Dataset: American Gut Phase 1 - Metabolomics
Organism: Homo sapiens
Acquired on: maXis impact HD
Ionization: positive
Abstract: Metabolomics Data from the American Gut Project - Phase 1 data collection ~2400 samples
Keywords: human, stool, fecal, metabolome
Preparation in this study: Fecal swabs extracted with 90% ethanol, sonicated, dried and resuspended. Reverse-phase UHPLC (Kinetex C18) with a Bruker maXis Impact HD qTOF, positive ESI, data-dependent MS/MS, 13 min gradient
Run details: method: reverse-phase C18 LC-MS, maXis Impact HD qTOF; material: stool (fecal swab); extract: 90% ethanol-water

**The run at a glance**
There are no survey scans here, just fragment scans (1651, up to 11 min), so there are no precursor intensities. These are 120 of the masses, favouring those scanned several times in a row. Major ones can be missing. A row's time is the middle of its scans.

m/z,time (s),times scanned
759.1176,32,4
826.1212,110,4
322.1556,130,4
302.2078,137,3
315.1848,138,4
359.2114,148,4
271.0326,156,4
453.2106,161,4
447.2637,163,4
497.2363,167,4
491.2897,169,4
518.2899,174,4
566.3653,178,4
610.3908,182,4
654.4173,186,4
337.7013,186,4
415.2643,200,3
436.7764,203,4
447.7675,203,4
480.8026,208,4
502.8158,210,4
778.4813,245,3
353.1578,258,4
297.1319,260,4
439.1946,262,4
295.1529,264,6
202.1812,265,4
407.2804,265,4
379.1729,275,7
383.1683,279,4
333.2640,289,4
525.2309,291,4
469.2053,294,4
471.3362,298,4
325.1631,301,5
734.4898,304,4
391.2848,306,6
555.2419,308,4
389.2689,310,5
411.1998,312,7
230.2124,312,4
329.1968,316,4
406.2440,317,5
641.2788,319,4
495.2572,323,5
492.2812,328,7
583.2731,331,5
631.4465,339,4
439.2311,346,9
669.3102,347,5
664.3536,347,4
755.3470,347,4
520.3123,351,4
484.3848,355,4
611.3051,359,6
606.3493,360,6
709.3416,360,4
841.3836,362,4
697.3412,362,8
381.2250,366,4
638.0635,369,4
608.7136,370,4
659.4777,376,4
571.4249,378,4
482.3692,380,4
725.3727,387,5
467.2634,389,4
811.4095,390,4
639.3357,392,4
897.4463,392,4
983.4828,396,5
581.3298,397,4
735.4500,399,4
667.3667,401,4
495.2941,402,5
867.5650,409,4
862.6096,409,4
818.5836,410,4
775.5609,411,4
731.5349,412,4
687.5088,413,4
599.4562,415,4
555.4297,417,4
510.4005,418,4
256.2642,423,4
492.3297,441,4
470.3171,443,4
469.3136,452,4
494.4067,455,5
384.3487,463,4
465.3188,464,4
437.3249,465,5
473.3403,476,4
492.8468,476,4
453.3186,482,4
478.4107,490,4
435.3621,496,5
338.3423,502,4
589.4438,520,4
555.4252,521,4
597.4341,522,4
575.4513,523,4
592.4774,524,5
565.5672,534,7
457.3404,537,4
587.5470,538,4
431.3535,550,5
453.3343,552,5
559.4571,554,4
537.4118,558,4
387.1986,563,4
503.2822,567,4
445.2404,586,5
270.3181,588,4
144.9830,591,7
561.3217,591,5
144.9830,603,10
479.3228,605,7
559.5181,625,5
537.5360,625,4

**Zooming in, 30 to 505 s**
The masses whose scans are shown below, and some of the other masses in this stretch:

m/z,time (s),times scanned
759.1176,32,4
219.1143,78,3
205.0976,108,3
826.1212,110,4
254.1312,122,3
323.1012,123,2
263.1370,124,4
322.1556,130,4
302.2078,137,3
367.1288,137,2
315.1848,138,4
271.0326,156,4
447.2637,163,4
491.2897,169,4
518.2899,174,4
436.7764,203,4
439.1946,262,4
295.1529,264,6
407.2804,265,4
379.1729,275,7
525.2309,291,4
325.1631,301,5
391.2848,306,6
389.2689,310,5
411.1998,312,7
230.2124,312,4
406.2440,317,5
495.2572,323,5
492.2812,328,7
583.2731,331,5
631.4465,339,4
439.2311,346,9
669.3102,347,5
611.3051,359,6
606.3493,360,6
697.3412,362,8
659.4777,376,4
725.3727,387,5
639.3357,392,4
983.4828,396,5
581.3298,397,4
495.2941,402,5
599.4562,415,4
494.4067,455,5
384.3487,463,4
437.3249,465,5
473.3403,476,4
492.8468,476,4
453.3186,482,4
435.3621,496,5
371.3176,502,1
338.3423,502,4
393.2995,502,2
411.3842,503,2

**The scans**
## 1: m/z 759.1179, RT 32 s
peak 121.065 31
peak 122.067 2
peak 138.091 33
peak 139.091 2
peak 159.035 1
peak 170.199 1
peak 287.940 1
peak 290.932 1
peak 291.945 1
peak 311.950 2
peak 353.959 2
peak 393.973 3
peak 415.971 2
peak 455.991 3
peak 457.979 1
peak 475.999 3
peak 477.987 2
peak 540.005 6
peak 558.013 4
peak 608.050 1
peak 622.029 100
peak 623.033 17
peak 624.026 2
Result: Low-mass fragments fit 138.091 C8H12NO+, 121.065 C8H9O+.

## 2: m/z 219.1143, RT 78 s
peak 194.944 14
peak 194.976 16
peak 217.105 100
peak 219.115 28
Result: Best ion formula, uncertain: C12H15N2O2+. This scan alone may not settle the call.

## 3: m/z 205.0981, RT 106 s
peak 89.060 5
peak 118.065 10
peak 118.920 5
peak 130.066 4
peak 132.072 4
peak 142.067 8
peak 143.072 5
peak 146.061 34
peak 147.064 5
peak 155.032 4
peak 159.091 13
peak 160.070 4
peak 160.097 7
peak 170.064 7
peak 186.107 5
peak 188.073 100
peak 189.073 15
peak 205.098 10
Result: Composition C11H13N2O2+; not identified further. This scan alone may not settle the call.

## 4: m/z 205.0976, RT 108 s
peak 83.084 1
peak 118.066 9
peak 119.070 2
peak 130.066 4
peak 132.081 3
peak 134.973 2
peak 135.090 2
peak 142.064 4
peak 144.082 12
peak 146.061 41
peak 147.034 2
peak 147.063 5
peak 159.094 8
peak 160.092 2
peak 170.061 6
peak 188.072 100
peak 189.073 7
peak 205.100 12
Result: Composition C11H13N2O2+; not identified further. This scan alone may not settle the call.

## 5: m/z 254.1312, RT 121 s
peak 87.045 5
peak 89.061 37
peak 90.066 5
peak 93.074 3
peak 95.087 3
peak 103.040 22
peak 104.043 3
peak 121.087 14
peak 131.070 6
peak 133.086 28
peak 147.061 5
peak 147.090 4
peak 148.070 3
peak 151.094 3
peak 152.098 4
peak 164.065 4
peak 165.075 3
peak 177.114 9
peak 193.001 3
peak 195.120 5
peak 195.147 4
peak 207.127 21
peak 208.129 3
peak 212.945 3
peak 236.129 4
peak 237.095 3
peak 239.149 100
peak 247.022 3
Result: No annotation.

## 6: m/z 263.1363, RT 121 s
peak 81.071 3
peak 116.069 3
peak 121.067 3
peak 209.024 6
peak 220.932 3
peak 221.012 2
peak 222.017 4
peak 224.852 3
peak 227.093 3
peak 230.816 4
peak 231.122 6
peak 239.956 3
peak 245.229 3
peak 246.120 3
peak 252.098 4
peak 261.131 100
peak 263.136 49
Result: Best ion formula, uncertain: C12H20N2NaO3+. This ion alone may not settle the call.

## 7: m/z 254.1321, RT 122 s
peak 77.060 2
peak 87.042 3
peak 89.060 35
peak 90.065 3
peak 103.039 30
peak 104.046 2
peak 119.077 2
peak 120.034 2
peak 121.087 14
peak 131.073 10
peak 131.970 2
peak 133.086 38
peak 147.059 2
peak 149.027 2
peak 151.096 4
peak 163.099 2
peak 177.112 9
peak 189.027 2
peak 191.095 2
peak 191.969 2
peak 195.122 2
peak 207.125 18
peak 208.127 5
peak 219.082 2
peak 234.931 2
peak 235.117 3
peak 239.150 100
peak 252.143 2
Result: Not annotated.

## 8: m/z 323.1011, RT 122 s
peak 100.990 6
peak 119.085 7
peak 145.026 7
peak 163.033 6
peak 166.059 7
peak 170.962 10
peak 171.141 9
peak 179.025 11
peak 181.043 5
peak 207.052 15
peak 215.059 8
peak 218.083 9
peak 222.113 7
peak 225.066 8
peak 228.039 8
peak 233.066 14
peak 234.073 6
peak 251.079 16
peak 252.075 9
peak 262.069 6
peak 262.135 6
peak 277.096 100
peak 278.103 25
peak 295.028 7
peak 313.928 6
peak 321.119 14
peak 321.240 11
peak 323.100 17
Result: Ion C18H15N2O4+, likely [M+H]+ of C18H14N2O4; structure open. This scan alone may not settle the call.
Peaks: m/z 207.052 C10H9NO4+• | m/z 225.066 C13H9N2O2+ loss of C5H6O2 | m/z 277.096 C17H13N2O2+ loss of CH2O2 | m/z 278.103 C17H14N2O2+• | m/z 323.100 precursor

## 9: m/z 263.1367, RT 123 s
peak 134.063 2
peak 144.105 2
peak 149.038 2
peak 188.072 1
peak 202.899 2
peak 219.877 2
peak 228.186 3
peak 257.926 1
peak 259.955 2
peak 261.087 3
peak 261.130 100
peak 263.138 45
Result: Best ion formula, uncertain: C12H20N2NaO3+. This ion alone may not settle the call.

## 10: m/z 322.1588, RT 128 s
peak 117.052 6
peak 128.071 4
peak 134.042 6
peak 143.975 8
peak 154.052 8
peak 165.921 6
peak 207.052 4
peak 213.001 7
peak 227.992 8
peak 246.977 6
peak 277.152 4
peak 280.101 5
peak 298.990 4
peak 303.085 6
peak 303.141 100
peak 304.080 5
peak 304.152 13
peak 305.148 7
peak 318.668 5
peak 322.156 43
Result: Formula candidates: C12H24N3O7+, score 0.17.

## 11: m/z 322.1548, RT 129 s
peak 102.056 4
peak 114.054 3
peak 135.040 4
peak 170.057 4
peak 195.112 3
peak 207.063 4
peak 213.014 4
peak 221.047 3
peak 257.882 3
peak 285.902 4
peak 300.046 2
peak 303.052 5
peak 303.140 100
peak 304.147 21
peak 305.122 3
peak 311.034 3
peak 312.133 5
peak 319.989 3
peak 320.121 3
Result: Best ion formula, uncertain: C19H20N3O2+. This scan alone may not settle the call.

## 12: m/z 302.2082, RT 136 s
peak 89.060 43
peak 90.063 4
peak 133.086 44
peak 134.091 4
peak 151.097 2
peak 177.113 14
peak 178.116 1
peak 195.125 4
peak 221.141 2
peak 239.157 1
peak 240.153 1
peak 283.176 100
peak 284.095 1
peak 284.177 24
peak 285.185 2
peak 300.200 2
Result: Best ion formula, uncertain: C14H28N3O4+. This scan alone may not settle the call. Some main peaks are unassigned, so the spectrum may be mixed.

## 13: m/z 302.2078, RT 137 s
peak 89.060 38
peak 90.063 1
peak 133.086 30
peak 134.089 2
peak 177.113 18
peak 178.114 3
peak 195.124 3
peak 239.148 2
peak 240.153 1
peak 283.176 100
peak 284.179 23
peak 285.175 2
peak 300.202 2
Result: Probably not a sample metabolite as such: magnesium adduct ion, MgC16H31O2Na+.

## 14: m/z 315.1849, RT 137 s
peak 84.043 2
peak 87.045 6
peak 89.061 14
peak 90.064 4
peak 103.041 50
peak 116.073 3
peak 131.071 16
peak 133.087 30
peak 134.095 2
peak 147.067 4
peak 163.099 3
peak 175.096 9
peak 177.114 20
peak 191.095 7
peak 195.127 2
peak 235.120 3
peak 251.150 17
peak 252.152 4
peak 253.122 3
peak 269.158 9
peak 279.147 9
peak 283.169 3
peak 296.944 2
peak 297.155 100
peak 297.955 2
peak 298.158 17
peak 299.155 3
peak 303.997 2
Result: Probably not a sample metabolite as such: magnesium adduct ion, MgC15H31O3S+.

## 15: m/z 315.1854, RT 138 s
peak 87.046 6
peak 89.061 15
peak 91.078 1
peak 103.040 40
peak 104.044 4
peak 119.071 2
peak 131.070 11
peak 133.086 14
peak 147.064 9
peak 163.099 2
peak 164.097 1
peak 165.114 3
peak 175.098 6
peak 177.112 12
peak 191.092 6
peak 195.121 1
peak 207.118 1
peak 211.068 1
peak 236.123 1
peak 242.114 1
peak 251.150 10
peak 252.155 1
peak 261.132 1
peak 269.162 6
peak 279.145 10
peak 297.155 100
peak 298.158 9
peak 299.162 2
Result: Probably not a sample metabolite as such: magnesium adduct ion, MgC15H31O3S+.

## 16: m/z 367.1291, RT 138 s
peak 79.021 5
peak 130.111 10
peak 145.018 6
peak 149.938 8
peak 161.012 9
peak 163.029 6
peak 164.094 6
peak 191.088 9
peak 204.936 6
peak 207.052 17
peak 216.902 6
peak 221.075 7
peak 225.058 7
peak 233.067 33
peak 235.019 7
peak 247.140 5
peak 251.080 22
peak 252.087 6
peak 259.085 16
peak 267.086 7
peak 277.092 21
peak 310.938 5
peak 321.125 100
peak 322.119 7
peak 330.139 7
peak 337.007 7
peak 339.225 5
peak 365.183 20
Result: Best ion formula, uncertain: C20H19N2O5+. This scan alone may not settle the call.

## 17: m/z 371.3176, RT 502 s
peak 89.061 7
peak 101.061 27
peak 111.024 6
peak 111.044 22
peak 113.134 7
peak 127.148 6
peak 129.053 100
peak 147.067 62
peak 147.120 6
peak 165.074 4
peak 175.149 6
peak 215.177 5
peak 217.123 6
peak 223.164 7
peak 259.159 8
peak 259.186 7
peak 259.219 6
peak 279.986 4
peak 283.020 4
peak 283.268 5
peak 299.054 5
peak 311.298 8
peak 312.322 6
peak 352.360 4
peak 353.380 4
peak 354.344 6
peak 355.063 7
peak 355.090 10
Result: Composition C22H43O4+; not identified further. This scan alone may not settle the call.
Peaks: m/z 111.044 C6H7O2+ | m/z 127.148 C9H19+ | m/z 129.053 C6H9O3+

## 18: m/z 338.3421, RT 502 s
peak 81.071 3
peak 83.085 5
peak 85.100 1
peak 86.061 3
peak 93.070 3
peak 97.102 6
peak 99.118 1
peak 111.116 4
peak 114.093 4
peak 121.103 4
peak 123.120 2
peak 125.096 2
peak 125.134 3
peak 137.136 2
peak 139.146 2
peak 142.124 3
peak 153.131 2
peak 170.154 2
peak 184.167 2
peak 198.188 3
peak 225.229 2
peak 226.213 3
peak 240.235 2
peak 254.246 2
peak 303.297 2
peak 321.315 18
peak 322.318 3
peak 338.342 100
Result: Probably FA 22:1 amide, C22H43NO, as [M+H]+.
Peaks: m/z 83.085 C6H11+ | m/z 85.100 C6H13+ | m/z 93.070 C7H9+ | m/z 97.102 C7H13+ | m/z 111.116 C8H15+ | m/z 125.096 C8H13O+ | m/z 170.154 C10H20NO+ loss of C12H24 | m/z 254.246 C16H32NO+ loss of C6H12 | m/z 321.315 C22H41O+ loss of NH3 | m/z 338.342 precursor

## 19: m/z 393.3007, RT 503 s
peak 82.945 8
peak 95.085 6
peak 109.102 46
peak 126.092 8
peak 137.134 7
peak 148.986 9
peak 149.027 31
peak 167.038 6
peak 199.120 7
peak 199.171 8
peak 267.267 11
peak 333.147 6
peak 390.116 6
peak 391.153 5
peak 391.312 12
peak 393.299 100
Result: Best ion formula, uncertain: C24H41O4+. This scan alone may not settle the call.

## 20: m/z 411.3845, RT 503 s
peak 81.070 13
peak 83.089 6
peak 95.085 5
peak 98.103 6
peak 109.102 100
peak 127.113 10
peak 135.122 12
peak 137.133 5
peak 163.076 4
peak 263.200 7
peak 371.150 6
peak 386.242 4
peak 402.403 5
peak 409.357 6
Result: Composition C26H51O3+; not identified further. This scan alone may not settle the call.

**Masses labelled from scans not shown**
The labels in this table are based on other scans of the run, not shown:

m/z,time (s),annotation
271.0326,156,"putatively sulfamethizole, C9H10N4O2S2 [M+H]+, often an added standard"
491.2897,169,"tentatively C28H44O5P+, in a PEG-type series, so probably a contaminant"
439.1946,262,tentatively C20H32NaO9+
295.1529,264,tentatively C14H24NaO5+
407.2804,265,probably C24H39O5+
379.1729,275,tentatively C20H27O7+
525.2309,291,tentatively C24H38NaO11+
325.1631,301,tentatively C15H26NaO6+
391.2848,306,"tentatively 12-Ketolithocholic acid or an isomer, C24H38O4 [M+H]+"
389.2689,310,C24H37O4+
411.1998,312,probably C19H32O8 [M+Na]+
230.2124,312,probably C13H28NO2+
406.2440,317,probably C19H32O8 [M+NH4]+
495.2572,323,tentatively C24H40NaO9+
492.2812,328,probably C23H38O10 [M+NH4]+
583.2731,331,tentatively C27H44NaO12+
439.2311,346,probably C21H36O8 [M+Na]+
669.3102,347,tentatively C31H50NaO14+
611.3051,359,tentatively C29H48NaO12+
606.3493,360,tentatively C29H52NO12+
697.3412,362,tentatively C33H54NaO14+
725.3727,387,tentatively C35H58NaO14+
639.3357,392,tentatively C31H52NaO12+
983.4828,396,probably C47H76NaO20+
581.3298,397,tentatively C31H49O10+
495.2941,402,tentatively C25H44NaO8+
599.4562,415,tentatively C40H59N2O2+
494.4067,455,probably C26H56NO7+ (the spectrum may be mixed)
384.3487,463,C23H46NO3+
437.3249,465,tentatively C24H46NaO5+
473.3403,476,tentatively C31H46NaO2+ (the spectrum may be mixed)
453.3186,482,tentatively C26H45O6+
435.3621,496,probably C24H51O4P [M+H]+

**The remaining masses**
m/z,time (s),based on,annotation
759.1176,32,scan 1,no label
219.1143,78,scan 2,tentatively C12H15N2O2+
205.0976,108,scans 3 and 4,probably C11H13N2O2+
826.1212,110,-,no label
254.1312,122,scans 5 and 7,no label
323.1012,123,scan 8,probably C18H14N2O4 [M+H]+
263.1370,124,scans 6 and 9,tentatively C12H20N2NaO3+
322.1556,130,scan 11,tentatively C19H20N3O2+
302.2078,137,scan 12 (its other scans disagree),tentatively C14H28N3O4+ (the spectrum may be mixed)
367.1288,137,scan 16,tentatively C20H19N2O5+
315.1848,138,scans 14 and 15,"probably a magnesium adduct ion, in a PEG-type series, so probably a contaminant"
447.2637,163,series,"probably a PEG-type polymer or detergent, in a series 44.026 Da apart in neutral mass"
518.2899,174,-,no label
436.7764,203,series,"probably a PEG-type polymer or detergent, in a series 44.026 Da apart in neutral mass"
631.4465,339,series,"probably a PEG-type polymer or detergent, in a series 44.026 Da apart in neutral mass"
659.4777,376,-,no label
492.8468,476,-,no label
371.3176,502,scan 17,probably C22H43O4+
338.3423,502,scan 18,"likely FA 22:1 amide, C22H43NO [M+H]+, usually a lab contaminant"
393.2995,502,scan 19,tentatively C24H41O4+
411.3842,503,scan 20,probably C26H51O3+